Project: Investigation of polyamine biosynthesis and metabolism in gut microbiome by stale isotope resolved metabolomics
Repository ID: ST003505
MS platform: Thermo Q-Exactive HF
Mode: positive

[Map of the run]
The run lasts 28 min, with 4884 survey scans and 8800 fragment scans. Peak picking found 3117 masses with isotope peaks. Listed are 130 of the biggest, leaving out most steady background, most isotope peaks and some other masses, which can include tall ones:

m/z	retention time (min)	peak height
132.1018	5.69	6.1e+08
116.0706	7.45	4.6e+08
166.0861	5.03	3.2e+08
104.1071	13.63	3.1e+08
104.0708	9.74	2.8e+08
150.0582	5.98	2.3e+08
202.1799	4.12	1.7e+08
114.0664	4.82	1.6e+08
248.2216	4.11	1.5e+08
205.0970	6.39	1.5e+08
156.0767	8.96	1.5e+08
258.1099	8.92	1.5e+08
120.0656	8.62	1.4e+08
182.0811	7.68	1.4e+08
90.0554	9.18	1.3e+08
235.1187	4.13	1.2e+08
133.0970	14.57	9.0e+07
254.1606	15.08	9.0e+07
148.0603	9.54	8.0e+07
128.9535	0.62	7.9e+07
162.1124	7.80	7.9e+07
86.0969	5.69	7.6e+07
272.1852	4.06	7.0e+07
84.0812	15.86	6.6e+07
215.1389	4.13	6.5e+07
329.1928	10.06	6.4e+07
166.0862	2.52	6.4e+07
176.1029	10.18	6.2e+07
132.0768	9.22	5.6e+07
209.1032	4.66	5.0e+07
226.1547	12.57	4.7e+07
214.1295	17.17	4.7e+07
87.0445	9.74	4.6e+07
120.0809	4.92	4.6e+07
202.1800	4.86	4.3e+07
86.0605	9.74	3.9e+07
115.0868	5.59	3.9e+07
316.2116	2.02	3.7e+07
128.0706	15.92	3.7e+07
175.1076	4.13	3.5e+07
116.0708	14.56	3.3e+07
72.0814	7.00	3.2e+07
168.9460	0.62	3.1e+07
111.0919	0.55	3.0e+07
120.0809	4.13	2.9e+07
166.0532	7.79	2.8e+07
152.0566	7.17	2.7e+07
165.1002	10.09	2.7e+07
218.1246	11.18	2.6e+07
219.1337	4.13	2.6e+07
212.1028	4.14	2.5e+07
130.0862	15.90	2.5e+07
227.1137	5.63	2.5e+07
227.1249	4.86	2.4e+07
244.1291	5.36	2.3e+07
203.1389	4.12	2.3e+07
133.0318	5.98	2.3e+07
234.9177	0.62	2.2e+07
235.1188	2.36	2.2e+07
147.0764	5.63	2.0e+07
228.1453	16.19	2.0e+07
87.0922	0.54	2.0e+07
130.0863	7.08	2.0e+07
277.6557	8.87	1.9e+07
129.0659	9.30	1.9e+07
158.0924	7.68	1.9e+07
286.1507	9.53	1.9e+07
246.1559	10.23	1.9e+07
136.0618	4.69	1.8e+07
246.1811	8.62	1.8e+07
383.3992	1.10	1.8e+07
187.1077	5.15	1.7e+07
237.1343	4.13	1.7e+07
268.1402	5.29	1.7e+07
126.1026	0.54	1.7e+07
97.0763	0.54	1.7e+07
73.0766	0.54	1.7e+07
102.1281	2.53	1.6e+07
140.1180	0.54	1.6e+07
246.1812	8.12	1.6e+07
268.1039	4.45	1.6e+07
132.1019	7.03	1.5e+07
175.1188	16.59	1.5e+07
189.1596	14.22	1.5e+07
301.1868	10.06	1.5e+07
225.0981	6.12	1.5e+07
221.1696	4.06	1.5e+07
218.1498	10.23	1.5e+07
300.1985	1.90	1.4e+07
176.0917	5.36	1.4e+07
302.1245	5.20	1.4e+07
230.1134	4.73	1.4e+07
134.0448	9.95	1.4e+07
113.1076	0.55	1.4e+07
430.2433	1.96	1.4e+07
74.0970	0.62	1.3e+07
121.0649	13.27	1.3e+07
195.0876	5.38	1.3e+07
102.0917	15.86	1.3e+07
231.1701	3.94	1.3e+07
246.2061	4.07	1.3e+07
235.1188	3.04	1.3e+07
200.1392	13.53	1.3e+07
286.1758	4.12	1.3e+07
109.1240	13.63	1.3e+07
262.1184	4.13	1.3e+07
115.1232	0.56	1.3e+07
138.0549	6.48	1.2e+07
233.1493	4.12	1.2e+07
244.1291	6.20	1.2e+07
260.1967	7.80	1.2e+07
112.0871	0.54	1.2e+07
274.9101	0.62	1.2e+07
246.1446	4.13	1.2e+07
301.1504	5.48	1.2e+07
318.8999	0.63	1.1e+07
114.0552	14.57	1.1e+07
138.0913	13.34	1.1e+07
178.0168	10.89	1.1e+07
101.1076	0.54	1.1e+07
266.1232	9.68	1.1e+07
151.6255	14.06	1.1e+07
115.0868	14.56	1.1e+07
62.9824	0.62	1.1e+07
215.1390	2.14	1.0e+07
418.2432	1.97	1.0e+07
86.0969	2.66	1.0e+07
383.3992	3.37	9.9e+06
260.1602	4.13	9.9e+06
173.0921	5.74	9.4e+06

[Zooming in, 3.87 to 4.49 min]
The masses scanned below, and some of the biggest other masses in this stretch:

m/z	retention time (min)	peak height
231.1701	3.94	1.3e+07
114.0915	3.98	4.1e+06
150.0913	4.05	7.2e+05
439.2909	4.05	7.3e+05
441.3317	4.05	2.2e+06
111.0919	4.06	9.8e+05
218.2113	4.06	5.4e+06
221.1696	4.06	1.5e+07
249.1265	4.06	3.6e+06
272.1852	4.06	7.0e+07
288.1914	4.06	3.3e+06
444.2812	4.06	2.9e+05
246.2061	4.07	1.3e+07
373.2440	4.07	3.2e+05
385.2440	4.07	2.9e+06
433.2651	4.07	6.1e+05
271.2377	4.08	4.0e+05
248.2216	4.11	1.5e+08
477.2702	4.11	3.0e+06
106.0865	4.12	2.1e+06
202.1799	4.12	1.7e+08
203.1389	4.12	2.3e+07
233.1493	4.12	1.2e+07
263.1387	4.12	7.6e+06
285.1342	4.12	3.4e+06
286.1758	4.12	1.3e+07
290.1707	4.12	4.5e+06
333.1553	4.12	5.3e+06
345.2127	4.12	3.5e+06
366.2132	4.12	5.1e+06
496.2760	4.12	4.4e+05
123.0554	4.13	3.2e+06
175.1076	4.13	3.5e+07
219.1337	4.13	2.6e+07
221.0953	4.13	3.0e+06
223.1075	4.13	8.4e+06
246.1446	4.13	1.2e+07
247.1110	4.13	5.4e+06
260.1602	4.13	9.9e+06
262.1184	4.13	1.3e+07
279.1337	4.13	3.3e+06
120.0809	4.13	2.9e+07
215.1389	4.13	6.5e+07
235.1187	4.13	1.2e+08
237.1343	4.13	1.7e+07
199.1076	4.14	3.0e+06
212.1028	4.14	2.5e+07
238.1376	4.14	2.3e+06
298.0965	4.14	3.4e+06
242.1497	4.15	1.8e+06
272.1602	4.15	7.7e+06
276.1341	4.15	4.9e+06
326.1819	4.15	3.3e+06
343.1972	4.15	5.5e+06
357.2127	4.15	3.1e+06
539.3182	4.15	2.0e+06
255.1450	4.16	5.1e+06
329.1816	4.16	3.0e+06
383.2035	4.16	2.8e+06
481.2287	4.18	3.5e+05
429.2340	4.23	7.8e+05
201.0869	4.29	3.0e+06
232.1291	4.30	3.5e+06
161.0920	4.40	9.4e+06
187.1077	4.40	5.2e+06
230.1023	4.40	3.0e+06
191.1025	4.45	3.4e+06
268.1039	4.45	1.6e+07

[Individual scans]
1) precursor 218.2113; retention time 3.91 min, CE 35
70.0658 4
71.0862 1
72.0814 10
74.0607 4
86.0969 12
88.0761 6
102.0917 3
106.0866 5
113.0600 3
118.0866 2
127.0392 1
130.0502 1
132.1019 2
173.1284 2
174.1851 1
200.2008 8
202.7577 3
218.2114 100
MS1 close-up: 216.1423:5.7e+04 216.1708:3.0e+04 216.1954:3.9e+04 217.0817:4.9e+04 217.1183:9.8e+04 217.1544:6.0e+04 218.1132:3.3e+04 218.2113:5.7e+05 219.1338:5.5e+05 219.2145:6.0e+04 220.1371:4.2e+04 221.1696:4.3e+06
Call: C12H28NO2+; most likely C12H27NO2 as [M+H]+. No structure assigned.
Assigned peaks:
- 70.0658: C4H8N+
- 71.0862: C5H11+
- 72.0814: C4H10N+
- 74.0607: C3H8NO+
- 86.0969: C5H12N+
- 88.0761: C4H10NO+
- 102.0917: C5H12NO+
- 106.0866: C4H12NO2+
- 118.0866: C5H12NO2+
- 132.1019: C6H14NO2+ loss of C6H14
- 174.1851: C10H24NO+ loss of C2H4O
- 200.2008: C12H26NO+ loss of H2O
- 218.2114: precursor
Chance of each structure:
- 0.11 2-[2-hydroxyethyl(octyl)amino]ethanol, CCCCCCCCN(CCO)CCO as [M+H]+
- 0.05 Dodecanoic acid, CCCCCCCCCCCC(=O)O as [M+NH4]+
- 0.84 not listed

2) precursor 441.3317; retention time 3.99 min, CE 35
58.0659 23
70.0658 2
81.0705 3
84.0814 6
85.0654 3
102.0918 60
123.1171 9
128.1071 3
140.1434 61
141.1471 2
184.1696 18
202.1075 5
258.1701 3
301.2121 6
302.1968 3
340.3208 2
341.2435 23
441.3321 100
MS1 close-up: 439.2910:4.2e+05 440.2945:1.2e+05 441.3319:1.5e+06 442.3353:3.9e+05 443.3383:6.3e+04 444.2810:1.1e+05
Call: C24H45N2O5+; most likely C24H44N2O5 as [M+H]+. No structure assigned. Likely class: Piperidines.
Assigned peaks:
- 58.0659: C3H8N+
- 70.0658: C4H8N+
- 81.0705: C6H9+
- 84.0814: C5H10N+
- 85.0654: C5H9O+
- 102.0918: C5H12NO+
- 123.1171: C9H15+
- 128.1071: C7H14NO+
- 140.1434: C9H18N+
- 184.1696: C11H22NO+
- 202.1075: C9H16NO4+
- 258.1701: C13H24NO4+
- 301.2121: C15H29N2O4+
- 302.1968: C15H28NO5+
- 341.2435: C18H33N2O4+
- 441.3321: precursor
Chance of each structure for C24H44N2O5 [M+H]+:
- 0.12 CC1(C)CC(OC(=O)CCC(=O)OC2CC(C)(C)N(CCO)C(C)(C)C2)CC(C)(C)N1 (in silico)
- 0.88 not listed

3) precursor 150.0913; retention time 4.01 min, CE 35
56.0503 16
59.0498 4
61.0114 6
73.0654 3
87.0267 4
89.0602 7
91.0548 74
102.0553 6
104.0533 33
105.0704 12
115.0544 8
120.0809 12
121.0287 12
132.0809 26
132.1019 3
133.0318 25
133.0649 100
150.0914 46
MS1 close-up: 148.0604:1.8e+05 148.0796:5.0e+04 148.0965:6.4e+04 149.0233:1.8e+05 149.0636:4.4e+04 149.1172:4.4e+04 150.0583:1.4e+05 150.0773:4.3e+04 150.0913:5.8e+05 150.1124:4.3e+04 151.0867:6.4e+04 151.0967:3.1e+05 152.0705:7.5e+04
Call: Precursor loses NH3 to 133.0649, H2O to 132.0809, CH2O to 120.0809, CH3NO to 105.0704. Small ions: 132.0809 C9H10N+, 120.0809 C8H10N+, 105.0704 C8H9+, 91.0548 C7H7+. No formula scored well. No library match.

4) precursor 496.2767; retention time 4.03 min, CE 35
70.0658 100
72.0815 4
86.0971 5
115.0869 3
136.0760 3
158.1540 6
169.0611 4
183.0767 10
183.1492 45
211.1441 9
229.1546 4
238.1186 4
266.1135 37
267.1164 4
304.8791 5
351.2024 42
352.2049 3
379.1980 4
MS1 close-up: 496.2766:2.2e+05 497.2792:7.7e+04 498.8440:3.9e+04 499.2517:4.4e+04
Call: C23H38N5O7+; most likely C23H37N5O7 as [M+H]+. No structure assigned. Likely class: Polypeptides.
Assigned peaks:
- 70.0658: C4H8N+
- 72.0815: C4H10N+
- 86.0971: C5H12N+
- 158.1540: C9H20NO+
- 183.0767: C8H11N2O3+
- 183.1492: C10H19N2O+
- 211.1441: C11H19N2O2+
- 266.1135: C12H16N3O4+
Chance of each structure for C23H37N5O7 [M+H]+:
- 0.08 CCC(C)C(NC(=O)C1CCCN1C(=O)CNC(=O)C1CCC(=O)N1)C(=O)NC(C(=O)O)C(C)C (in silico)
- 0.06 CC(C)CC(NC(=O)C1CCCN1C(=O)CNC(=O)C1CCC(=O)N1)C(=O)NC(C(=O)O)C(C)C (in silico)
- 0.86 not listed

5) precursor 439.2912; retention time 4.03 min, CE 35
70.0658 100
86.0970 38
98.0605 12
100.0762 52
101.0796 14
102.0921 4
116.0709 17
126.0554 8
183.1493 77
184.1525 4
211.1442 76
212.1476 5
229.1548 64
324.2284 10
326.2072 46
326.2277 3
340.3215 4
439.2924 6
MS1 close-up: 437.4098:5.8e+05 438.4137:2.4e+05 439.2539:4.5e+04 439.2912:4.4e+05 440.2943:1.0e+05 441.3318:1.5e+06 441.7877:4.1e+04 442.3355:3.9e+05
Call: C22H39N4O5+; most likely C22H38N4O5 as [M+H]+. No structure assigned. Likely class: Polypeptides.
Assigned peaks:
- 70.0658: C4H8N+
- 86.0970: C5H12N+
- 98.0605: C5H8NO+
- 100.0762: C5H10NO+
- 116.0709: C5H10NO2+
- 126.0554: C6H8NO2+
- 183.1493: C10H19N2O+
- 211.1442: C11H19N2O2+
- 229.1548: C11H21N2O3+
- 324.2284: C17H30N3O3+
- 326.2072: C16H28N3O4+
- 439.2924: precursor
Chance of each structure for C22H38N4O5 [M+H]+:
- 0.04 CC(C)CC(N)C(=O)N1CCCC1C(=O)N1CCCC1C(=O)NC(CC(C)C)C(=O)O
- 0.04 CCC(C)C(NC(=O)C1CCCN1C(=O)C1CCCN1C(=O)C(N)CC(C)C)C(=O)O (in silico)
- 0.03 CCC(C)C(N)C(=O)N1CCCC1C(=O)N1CCCC1C(=O)NC(C(=O)O)C(C)CC (in silico)
- 0.03 CCC(C)C(N)C(=O)N1CCCC1C(=O)N1CCCC1C(=O)NC(CC(C)C)C(=O)O (in silico)
- 0.86 not listed

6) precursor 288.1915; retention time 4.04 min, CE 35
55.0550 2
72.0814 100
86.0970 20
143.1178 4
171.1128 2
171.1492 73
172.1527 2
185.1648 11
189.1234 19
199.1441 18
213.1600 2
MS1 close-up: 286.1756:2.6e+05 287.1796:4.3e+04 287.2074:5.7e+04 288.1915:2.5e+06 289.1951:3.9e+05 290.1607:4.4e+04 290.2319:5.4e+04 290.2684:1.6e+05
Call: C13H26N3O4+; most likely C13H25N3O4 as [M+H]+. No structure assigned. Likely class: Polypeptides.
Assigned peaks:
- 72.0814: C4H10N+
- 86.0970: C5H12N+
- 143.1178: C7H15N2O+
- 171.1492: C9H19N2O+
- 185.1648: C10H21N2O+
- 189.1234: C8H17N2O3+ loss of C5H9NO
- 199.1441: C10H19N2O2+ loss of C3H7NO2
Chance of each structure for C13H25N3O4 [M+H]+:
- 0.27 Val-Val-Ala, CC(NC(=O)C(NC(=O)C(N)C(C)C)C(C)C)C(=O)O
- 0.07 Val-Ala-Val, CC(NC(=O)C(N)C(C)C)C(=O)NC(C(=O)O)C(C)C
- 0.66 not listed

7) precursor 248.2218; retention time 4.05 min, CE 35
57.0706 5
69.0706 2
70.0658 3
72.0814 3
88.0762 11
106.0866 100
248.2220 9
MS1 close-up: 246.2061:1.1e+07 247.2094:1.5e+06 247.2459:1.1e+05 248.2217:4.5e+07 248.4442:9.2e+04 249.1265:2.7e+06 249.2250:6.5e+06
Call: Ion formula C13H30NO3+; adduct and structure open. Likely class: Organonitrogen compounds.
Assigned peaks:
- 57.0706: C4H9+
- 88.0762: C4H10NO+
- 106.0866: C4H12NO2+
- 248.2220: precursor

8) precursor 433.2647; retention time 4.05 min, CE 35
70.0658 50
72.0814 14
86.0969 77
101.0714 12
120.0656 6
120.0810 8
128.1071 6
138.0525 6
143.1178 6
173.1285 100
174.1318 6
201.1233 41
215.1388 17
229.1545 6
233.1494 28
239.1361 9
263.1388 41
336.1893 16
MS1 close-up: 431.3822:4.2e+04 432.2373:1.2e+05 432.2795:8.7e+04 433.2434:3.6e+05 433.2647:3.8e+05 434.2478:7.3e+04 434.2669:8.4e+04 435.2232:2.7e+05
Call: C19H37N4O7+; most likely C19H36N4O7 as [M+H]+. No structure assigned.
Assigned peaks:
- 70.0658: C4H8N+
- 72.0814: C4H10N+
- 86.0969: C5H12N+
- 101.0714: C4H9N2O+
- 120.0656: C4H10NO3+
- 120.0810: C8H10N+
- 128.1071: C7H14NO+
- 143.1178: C7H15N2O+
- 173.1285: C8H17N2O2+
- 201.1233: C9H17N2O3+
- 215.1388: C10H19N2O3+
- 229.1545: C11H21N2O3+
- 233.1494: C10H21N2O4+
- 239.1361: C7H19N4O5+
Chance of each structure for C19H36N4O7 [M+H]+:
- 0.08 CC(C)CC(NC(=O)C(NC(=O)C(N)C(C)O)C(C)C)C(=O)NC(C(=O)O)C(C)O (in silico)
- 0.03 CCC(C)C(NC(=O)C(NC(=O)C(N)C(C)O)C(C)C)C(=O)NC(C(=O)O)C(C)O (in silico)
- 0.89 not listed

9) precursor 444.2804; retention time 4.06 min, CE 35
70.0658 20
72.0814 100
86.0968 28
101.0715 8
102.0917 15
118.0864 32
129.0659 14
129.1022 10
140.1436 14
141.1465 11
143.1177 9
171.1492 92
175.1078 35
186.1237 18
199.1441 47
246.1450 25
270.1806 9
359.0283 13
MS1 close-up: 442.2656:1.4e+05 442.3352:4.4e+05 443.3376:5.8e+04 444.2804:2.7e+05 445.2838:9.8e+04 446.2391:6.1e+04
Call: C20H38N5O6+; most likely C20H37N5O6 as [M+H]+. No structure assigned. Likely class: Polypeptides.
Assigned peaks:
- 70.0658: C4H8N+
- 72.0814: C4H10N+
- 86.0968: C5H12N+
- 101.0715: C4H9N2O+
- 102.0917: C5H12NO+
- 118.0864: C5H12NO2+
- 129.0659: C5H9N2O2+
- 129.1022: C6H13N2O+
- 140.1436: C9H18N+
- 143.1177: C7H15N2O+
- 171.1492: C9H19N2O+
- 175.1078: C7H15N2O3+
- 186.1237: C8H16N3O2+
- 199.1441: C10H19N2O2+
- 246.1450: C10H20N3O4+
Chance of each structure for C20H37N5O6 [M+H]+:
- 0.21 CC(NC(=O)C(NC(=O)C(N)C(C)C)C(C)C)C(=O)NCC(=O)NC(C(=O)O)C(C)C (in silico)
- 0.79 not listed

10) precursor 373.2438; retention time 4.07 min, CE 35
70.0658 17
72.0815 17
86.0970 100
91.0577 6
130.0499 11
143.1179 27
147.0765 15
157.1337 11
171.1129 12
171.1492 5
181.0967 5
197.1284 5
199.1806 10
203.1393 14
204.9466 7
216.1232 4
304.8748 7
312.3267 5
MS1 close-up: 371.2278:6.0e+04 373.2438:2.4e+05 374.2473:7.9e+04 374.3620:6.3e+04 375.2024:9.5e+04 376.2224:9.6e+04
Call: C17H33N4O5+; most likely C17H32N4O5 as [M+H]+. No structure assigned. Likely class: Polypeptides.
Assigned peaks:
- 70.0658: C4H8N+
- 72.0815: C4H10N+
- 86.0970: C5H12N+
- 130.0499: C5H8NO3+
- 143.1179: C7H15N2O+
- 147.0765: C5H11N2O3+
- 157.1337: C8H17N2O+
- 171.1129: C8H15N2O2+
- 171.1492: C9H19N2O+
- 181.0967: C9H13N2O2+
- 197.1284: C10H17N2O2+
- 199.1806: C11H23N2O+
- 203.1393: C9H19N2O3+
Chance of each structure for C17H32N4O5 [M+H]+:
- 0.09 CCC(C)C(NC(=O)C(C)NC(=O)C(N)C(C)C)C(=O)NC(C)C(=O)O
- 0.06 CCC(C)C(NC(=O)C(NC(=O)C(C)N)C(C)C)C(=O)NC(C)C(=O)O
- 0.05 CCC(C)C(NC(=O)CN)C(=O)NC(CC(C)C)C(=O)NC(C)C(=O)O
- 0.80 not listed

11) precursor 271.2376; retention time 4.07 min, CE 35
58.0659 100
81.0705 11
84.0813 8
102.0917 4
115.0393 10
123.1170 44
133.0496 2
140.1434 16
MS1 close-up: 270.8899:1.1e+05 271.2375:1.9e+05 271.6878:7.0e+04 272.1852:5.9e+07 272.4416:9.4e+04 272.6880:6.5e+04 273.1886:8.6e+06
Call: C15H31N2O2+; most likely C15H30N2O2 as [M+H]+. No structure assigned. The spectrum may be mixed.
Assigned peaks:
- 58.0659: C3H8N+
- 81.0705: C6H9+
- 84.0813: C5H10N+
- 102.0917: C5H12NO+
- 123.1170: C9H15+
- 140.1434: C9H18N+

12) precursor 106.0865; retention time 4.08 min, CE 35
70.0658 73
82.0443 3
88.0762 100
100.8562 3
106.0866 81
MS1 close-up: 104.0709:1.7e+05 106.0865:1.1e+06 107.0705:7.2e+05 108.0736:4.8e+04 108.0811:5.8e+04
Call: Elutes with scan 7, which has this ion among its fragments, so it may be a piece formed before the scan. From this scan alone: Ion formula C4H12NO2+; adduct and structure open. Possibly formed in the source.
Assigned peaks:
- 70.0658: C4H8N+ loss of 2 H2O
- 88.0762: C4H10NO+ loss of H2O
- 106.0866: precursor

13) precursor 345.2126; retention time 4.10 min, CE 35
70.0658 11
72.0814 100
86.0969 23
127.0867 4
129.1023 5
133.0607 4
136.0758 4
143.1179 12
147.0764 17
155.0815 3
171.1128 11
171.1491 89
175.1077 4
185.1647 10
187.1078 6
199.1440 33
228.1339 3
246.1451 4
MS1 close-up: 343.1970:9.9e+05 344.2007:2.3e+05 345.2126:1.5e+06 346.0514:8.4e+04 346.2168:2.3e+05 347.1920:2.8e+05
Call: C15H29N4O5+; most likely C15H28N4O5 as [M+H]+. No structure assigned.
Assigned peaks:
- 70.0658: C4H8N+
- 72.0814: C4H10N+
- 86.0969: C5H12N+
- 129.1023: C6H13N2O+
- 143.1179: C7H15N2O+
- 147.0764: C5H11N2O3+
- 171.1128: C8H15N2O2+
- 171.1491: C9H19N2O+
- 175.1077: C7H15N2O3+
- 185.1647: C10H21N2O+
- 187.1078: C8H15N2O3+
- 199.1440: C10H19N2O2+
- 246.1451: C10H20N3O4+ loss of C5H9NO

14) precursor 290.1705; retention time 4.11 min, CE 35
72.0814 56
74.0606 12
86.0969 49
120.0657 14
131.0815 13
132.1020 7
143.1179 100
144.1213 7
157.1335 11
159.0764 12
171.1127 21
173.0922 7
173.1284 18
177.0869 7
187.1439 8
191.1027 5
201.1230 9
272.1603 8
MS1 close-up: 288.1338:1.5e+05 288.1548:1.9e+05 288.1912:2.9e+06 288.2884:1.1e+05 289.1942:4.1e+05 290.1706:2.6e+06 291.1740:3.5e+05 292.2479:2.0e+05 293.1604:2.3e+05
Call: C12H24N3O5+; most likely C12H23N3O5 as [M+H]+. No structure assigned.
Assigned peaks:
- 72.0814: C4H10N+
- 74.0606: C3H8NO+
- 86.0969: C5H12N+
- 120.0657: C4H10NO3+
- 131.0815: C5H11N2O2+
- 132.1020: C6H14NO2+
- 143.1179: C7H15N2O+
- 157.1335: C8H17N2O+
- 159.0764: C6H11N2O3+
- 171.1127: C8H15N2O2+
- 173.0922: C7H13N2O3+
- 173.1284: C8H17N2O2+
- 177.0869: C6H13N2O4+
- 187.1439: C9H19N2O2+
- 191.1027: C7H15N2O4+ loss of C5H9NO
- 201.1230: C9H17N2O3+ loss of C3H7NO2
- 272.1603: C12H22N3O4+ loss of H2O
Chance of each structure for C12H23N3O5 [M+H]+:
- 0.08 Gly-Thr-Ile, CCC(C)C(NC(=O)C(NC(=O)CN)C(C)O)C(=O)O
- 0.04 Ser-Ala-Ile, CCC(C)C(NC(=O)C(C)NC(=O)C(N)CO)C(=O)O
- 0.04 Gly-Ile-Thr, CCC(C)C(NC(=O)CN)C(=O)NC(C(=O)O)C(C)O
- 0.84 not listed

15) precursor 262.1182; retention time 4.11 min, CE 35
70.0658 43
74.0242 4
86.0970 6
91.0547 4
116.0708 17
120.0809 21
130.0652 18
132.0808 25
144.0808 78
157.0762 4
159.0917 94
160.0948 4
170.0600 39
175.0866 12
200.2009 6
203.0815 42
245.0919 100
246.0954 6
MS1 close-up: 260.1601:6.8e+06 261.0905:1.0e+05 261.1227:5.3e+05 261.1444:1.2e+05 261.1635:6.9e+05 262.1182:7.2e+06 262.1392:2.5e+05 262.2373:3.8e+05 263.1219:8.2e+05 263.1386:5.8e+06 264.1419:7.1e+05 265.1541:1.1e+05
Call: Tentative: Trp-gly (C13H15N3O3, [M+H]+), NC(Cc1c[nH]c2ccccc12)C(=O)NCC(=O)O, or a close isomer. (Carboxylic acids and derivatives).
Assigned peaks:
- 74.0242: C2H4NO2+
- 130.0652: C9H8N+
- 132.0808: C9H10N+
- 144.0808: C10H10N+
- 159.0917: C10H11N2+
- 170.0600: C11H8NO+ loss of C2H8N2O2
- 203.0815: C11H11N2O2+ loss of C2H5NO
- 245.0919: C13H13N2O3+ loss of NH3

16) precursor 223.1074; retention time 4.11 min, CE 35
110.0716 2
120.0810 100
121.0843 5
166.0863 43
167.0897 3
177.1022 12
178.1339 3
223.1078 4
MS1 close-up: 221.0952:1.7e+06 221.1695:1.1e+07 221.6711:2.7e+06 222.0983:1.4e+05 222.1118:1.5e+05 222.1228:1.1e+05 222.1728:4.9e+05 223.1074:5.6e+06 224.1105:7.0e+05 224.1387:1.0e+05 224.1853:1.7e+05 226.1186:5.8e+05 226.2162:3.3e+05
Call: Putatively Glycyl-L-phenylalanine (C11H14N2O3, [M+H]+): NCC(=O)NC(Cc1ccccc1)C(=O)O. Compound class: Carboxylic acids and derivatives.
Assigned peaks:
- 120.0810: C8H10N+ phenylalanine immonium
- 166.0863: C9H12NO2+ loss of C2H3NO
- 177.1022: C10H13N2O+ loss of CH2O2
- 223.1078: precursor

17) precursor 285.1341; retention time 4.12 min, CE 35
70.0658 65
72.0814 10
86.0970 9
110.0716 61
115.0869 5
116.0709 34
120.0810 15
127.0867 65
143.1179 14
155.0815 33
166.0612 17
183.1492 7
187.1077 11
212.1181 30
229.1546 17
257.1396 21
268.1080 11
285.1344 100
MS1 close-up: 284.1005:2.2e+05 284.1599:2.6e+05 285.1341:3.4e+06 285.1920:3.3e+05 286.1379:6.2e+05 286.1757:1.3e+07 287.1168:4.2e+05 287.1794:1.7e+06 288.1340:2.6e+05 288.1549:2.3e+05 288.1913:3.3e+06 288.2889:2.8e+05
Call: [M+H]+ of C15H16N4O2; a weak lead is CYCLO(-HIS-PHE), O=C1NC(Cc2cnc[nH]2)C(=O)NC1Cc1ccccc1 or something close to it. Likely class: Carboxylic acids and derivatives.
Assigned peaks:
- 70.0658: C4H8N+
- 72.0814: C4H10N+
- 86.0970: C5H12N+
- 110.0716: C5H8N3+
- 115.0869: C5H11N2O+
- 116.0709: C5H10NO2+
- 120.0810: C8H10N+
- 127.0867: C6H11N2O+
- 155.0815: C7H11N2O2+
- 166.0612: C7H8N3O2+
- 212.1181: C13H14N3+ loss of C2H3NO2
- 257.1396: C14H17N4O+ loss of CO
- 268.1080: C15H14N3O2+ loss of NH3
- 285.1344: precursor

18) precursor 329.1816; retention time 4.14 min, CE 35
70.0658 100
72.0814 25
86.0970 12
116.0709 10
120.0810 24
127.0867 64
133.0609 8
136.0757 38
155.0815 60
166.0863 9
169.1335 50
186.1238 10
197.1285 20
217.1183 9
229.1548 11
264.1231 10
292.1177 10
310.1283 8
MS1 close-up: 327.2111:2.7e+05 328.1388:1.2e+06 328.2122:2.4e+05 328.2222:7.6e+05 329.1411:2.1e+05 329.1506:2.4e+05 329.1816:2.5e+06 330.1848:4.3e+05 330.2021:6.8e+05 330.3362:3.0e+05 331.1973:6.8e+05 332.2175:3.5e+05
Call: C14H25N4O5+; most likely C14H24N4O5 as [M+H]+. No structure assigned. Likely class: Polypeptides.
Assigned peaks:
- 70.0658: C4H8N+
- 72.0814: C4H10N+
- 86.0970: C5H12N+
- 116.0709: C5H10NO2+
- 120.0810: C8H10N+
- 127.0867: C6H11N2O+
- 133.0609: C4H9N2O3+
- 136.0757: C8H10NO+
- 155.0815: C7H11N2O2+
- 166.0863: C9H12NO2+
- 169.1335: C9H17N2O+
- 186.1238: C8H16N3O2+
- 197.1285: C10H17N2O2+
- 217.1183: C9H17N2O4+
- 229.1548: C11H21N2O3+

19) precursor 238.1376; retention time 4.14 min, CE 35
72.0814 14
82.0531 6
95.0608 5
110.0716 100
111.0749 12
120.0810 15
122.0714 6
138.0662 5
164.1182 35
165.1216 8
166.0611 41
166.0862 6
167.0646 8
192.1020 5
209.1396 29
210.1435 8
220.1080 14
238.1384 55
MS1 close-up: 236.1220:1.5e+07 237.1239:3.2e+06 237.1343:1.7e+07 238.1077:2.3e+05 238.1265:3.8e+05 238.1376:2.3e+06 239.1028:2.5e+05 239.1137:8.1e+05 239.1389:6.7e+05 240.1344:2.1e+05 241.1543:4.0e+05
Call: Small ions: 164.1182 C9H14N3+, 122.0714 C6H8N3+, 120.0810 C8H10N+, 110.0716 C5H8N3+, 72.0814 C4H10N+. No formula scored well. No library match.

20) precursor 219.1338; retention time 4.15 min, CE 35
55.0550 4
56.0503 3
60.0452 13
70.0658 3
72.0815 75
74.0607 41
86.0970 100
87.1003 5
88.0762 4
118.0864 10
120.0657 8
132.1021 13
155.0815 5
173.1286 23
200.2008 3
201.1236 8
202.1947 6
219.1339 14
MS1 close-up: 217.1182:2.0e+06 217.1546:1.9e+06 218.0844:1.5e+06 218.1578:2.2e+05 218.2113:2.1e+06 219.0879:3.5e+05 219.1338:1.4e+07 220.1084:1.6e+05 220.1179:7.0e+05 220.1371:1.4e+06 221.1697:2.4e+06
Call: Ion formula C9H19N2O4+; adduct and structure open. Likely class: Carboxylic acids and derivatives. Possibly formed in the source.
Assigned peaks:
- 60.0452: C2H6NO+
- 72.0815: C4H10N+
- 74.0607: C3H8NO+
- 86.0970: C5H12N+
- 118.0864: C5H12NO2+
- 120.0657: C4H10NO3+ loss of C5H9NO
- 132.1021: C6H14NO2+ loss of C3H5NO2
- 155.0815: C7H11N2O2+
- 173.1286: C8H17N2O2+ loss of CH2O2
- 201.1236: C9H17N2O3+ loss of H2O
- 219.1339: precursor

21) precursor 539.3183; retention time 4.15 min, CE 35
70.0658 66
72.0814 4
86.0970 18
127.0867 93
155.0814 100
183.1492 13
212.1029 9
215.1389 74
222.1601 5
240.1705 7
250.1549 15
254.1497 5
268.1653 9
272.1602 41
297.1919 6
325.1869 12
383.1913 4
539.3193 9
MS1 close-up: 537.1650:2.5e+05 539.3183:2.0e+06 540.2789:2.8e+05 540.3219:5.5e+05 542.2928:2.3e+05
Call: C25H43N6O7+; most likely C25H42N6O7 as [M+H]+. No structure assigned. Likely class: Polypeptides.
Assigned peaks:
- 70.0658: C4H8N+
- 86.0970: C5H12N+
- 127.0867: C6H11N2O+
- 155.0814: C7H11N2O2+
- 183.1492: C10H19N2O+
- 212.1029: C9H14N3O3+
- 215.1389: C10H19N2O3+
- 222.1601: C12H20N3O+
- 240.1705: C12H22N3O2+
- 250.1549: C13H20N3O2+
- 254.1497: C12H20N3O3+
- 325.1869: C15H25N4O4+
- 539.3193: precursor
Chance of each structure for C25H42N6O7 [M+H]+:
- 0.25 CCC(C)C(NC(=O)C1CCCN1C(=O)CN)C(=O)NCC(=O)N1CCCC1C(=O)NC(C(=O)O)C(C)C
- 0.06 CC(C)CC(NC(=O)C1CCCN1C(=O)CN)C(=O)NCC(=O)N1CCCC1C(=O)NC(C(=O)O)C(C)C (in silico)
- 0.69 not listed

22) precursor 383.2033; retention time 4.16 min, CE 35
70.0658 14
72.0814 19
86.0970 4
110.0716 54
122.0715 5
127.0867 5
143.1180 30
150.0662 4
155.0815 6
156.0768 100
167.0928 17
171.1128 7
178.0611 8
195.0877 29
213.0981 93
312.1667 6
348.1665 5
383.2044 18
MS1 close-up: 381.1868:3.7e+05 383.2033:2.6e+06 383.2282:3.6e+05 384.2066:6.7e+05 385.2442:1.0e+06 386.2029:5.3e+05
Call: C16H27N6O5+; most likely C16H26N6O5 as [M+H]+. No structure assigned. Likely class: Polypeptides.
Assigned peaks:
- 70.0658: C4H8N+
- 72.0814: C4H10N+
- 110.0716: C5H8N3+
- 122.0715: C6H8N3+
- 127.0867: C6H11N2O+
- 143.1180: C7H15N2O+
- 155.0815: C7H11N2O2+
- 156.0768: C6H10N3O2+
- 171.1128: C8H15N2O2+
- 178.0611: C8H8N3O2+
- 195.0877: C8H11N4O2+
- 213.0981: C8H13N4O3+
- 312.1667: C13H22N5O4+ loss of C3H5NO
- 348.1665: C16H22N5O4+ loss of H2O + NH3
- 383.2044: precursor
Chance of each structure for C16H26N6O5 [M+H]+:
- 0.18 CC(N)C(=O)NC(C(=O)NCC(=O)NC(Cc1cnc[nH]1)C(=O)O)C(C)C (in silico)
- 0.82 not listed

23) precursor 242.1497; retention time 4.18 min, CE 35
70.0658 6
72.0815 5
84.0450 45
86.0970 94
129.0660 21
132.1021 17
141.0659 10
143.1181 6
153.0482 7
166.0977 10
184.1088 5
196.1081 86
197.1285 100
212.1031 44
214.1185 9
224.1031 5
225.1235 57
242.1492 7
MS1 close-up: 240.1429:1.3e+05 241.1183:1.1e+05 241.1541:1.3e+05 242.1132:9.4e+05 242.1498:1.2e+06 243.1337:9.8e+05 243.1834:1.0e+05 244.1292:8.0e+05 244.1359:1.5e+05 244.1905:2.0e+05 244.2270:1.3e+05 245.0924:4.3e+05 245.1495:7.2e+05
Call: [M+H]+ of C11H19N3O3; a weak lead is CC(C)CC1NC(=O)C(CCC(N)=O)NC1=O or something close to it. Likely class: Carboxylic acids and derivatives.
Assigned peaks:
- 70.0658: C4H8N+
- 72.0815: C4H10N+
- 84.0450: C4H6NO+
- 86.0970: C5H12N+
- 129.0660: C5H9N2O2+
- 132.1021: C6H14NO2+
- 141.0659: C6H9N2O2+
- 143.1181: C7H15N2O+ loss of C4H5NO2
- 166.0977: C8H12N3O+ loss of C3H8O2
- 184.1088: C8H14N3O2+ loss of C3H6O
- 196.1081: C9H14N3O2+ loss of C2H6O
- 197.1285: C10H17N2O2+ loss of CH3NO
- 212.1031: C9H14N3O3+ loss of C2H6
- 214.1185: C9H16N3O3+ loss of C2H4
- 225.1235: C11H17N2O3+ loss of NH3
- 242.1492: precursor

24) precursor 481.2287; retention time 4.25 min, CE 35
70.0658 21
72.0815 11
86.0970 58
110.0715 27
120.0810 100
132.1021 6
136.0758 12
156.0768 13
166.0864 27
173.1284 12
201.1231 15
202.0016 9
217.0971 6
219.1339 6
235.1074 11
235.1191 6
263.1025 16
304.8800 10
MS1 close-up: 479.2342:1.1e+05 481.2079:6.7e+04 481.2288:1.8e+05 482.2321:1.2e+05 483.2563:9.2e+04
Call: Small ions: 156.0768 C6H10N3O2+, 136.0758 C8H10NO+, 132.1021 C6H14NO2+, 120.0810 C8H10N+, 110.0715 C5H8N3+, 86.0970 C5H12N+, 72.0815 C4H10N+, 70.0658 C4H8N+. No formula scored well. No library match.

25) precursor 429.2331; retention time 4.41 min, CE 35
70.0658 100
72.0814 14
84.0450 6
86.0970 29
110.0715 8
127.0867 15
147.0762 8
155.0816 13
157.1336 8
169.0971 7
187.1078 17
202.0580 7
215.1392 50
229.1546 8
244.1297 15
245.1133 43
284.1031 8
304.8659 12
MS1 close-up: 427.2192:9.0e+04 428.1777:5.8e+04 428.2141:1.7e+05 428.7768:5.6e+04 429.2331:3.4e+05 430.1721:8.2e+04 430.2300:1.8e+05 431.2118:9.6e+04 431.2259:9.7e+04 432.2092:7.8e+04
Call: C19H33N4O7+; most likely C19H32N4O7 as [M+H]+. No structure assigned.
Assigned peaks:
- 70.0658: C4H8N+
- 72.0814: C4H10N+
- 84.0450: C4H6NO+
- 86.0970: C5H12N+
- 110.0715: C5H8N3+
- 127.0867: C6H11N2O+
- 147.0762: C5H11N2O3+
- 155.0816: C7H11N2O2+
- 157.1336: C8H17N2O+
- 169.0971: C8H13N2O2+
- 187.1078: C8H15N2O3+
- 215.1392: C10H19N2O3+
- 229.1546: C11H21N2O3+
- 244.1297: C10H18N3O4+
- 245.1133: C10H17N2O5+

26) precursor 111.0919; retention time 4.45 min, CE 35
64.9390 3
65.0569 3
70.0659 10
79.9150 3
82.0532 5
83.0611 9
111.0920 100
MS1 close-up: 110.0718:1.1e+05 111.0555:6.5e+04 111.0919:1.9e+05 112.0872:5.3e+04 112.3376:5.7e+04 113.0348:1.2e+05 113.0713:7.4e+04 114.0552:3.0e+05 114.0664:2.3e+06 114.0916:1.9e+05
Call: Ion formula C6H11N2+; adduct and structure open.
Assigned peaks:
- 70.0659: C4H8N+ loss of C2H3N
- 83.0611: C4H7N2+ loss of C2H4
- 111.0920: precursor

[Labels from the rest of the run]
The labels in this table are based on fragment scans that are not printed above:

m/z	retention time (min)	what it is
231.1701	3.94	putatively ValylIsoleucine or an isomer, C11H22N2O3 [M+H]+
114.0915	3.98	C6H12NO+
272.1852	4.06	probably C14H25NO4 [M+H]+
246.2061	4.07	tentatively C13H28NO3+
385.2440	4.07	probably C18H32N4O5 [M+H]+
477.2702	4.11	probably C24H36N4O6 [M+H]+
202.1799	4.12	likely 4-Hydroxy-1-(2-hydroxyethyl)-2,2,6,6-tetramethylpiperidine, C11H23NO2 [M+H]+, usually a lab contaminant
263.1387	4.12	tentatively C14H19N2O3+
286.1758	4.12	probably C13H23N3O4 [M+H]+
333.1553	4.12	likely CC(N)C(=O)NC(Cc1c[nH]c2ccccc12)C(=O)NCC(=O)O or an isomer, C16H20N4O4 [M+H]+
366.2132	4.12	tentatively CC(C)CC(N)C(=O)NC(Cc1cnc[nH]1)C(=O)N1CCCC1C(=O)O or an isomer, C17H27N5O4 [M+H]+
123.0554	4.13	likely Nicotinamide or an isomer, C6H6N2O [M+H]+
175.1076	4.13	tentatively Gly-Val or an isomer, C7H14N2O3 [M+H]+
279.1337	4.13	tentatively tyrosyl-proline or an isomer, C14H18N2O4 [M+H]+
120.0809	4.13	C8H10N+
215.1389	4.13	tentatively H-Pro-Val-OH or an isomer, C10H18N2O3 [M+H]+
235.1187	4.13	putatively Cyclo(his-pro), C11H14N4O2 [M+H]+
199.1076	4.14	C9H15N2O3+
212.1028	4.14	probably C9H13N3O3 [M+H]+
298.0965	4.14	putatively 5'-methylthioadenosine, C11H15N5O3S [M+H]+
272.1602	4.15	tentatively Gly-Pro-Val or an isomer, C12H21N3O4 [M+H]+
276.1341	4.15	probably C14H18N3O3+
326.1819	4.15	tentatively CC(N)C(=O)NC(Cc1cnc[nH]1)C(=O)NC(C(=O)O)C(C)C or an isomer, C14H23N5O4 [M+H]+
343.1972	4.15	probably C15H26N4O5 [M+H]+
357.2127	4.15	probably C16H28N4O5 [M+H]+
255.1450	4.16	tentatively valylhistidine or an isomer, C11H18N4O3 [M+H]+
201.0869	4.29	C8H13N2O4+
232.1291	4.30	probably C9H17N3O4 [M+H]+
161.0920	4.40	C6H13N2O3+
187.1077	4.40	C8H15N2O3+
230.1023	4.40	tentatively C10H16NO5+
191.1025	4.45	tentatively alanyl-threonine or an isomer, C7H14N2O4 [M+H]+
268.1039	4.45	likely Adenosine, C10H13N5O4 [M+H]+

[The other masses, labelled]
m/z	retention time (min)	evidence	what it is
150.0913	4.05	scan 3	unknown
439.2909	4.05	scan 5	probably C22H38N4O5 [M+H]+
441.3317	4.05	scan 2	probably C24H44N2O5 [M+H]+
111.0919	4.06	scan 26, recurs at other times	C6H11N2+ (perhaps background, or a peak's tail)
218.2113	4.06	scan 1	probably C12H27NO2 [M+H]+
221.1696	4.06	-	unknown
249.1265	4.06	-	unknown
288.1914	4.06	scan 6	probably C13H25N3O4 [M+H]+
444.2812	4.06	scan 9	probably C20H37N5O6 [M+H]+
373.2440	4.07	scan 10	probably C17H32N4O5 [M+H]+
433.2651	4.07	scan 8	probably C19H36N4O7 [M+H]+
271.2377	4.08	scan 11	probably C15H30N2O2 [M+H]+ (the spectrum may be mixed)
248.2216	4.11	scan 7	C13H30NO3+
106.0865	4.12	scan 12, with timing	C4H12NO2+, probably an in-source fragment of the molecule that gives 248.2216 (C13H30NO3+)
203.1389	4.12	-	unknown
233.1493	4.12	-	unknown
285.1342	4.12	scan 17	tentatively CYCLO(-HIS-PHE) or an isomer, C15H16N4O2 [M+H]+
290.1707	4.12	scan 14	probably C12H23N3O5 [M+H]+
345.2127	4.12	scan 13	probably C15H28N4O5 [M+H]+
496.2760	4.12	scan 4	probably C23H37N5O7 [M+H]+
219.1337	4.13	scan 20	C9H19N2O4+
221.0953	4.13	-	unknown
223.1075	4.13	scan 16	putatively Glycyl-L-phenylalanine, C11H14N2O3 [M+H]+
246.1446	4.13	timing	probably [M+2Na-H]+ of the molecule that gives 202.1799 (C11H23NO2), usually a lab contaminant
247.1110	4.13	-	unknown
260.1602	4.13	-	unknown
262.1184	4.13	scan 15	tentatively Trp-gly or an isomer, C13H15N3O3 [M+H]+
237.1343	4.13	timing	probably [M+H-H2O]+ of the molecule that gives 255.1450 (tentatively valylhistidine or an isomer)
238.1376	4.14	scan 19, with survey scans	probably an isotope peak of 237.1343
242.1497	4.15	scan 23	tentatively CC(C)CC1NC(=O)C(CCC(N)=O)NC1=O or an isomer, C11H19N3O3 [M+H]+
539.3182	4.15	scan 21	probably C25H42N6O7 [M+H]+
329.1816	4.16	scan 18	probably C14H24N4O5 [M+H]+
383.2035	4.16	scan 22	probably C16H26N6O5 [M+H]+
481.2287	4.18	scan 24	unknown
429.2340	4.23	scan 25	probably C19H32N4O7 [M+H]+

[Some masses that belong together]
- At 4.12 min, 2 masses probably come from one molecule, likely 4-Hydroxy-1-(2-hydroxyethyl)-2,2,6,6-tetramethylpiperidine (C11H23NO2), usually a lab contaminant: 202.1799 [M+H]+ and 246.1446 [M+2Na-H]+.
- At 4.16 min, 2 masses probably come from one molecule, tentatively valylhistidine or an isomer (C11H18N4O3): 255.1450 [M+H]+ and 237.1343 [M+H-H2O]+.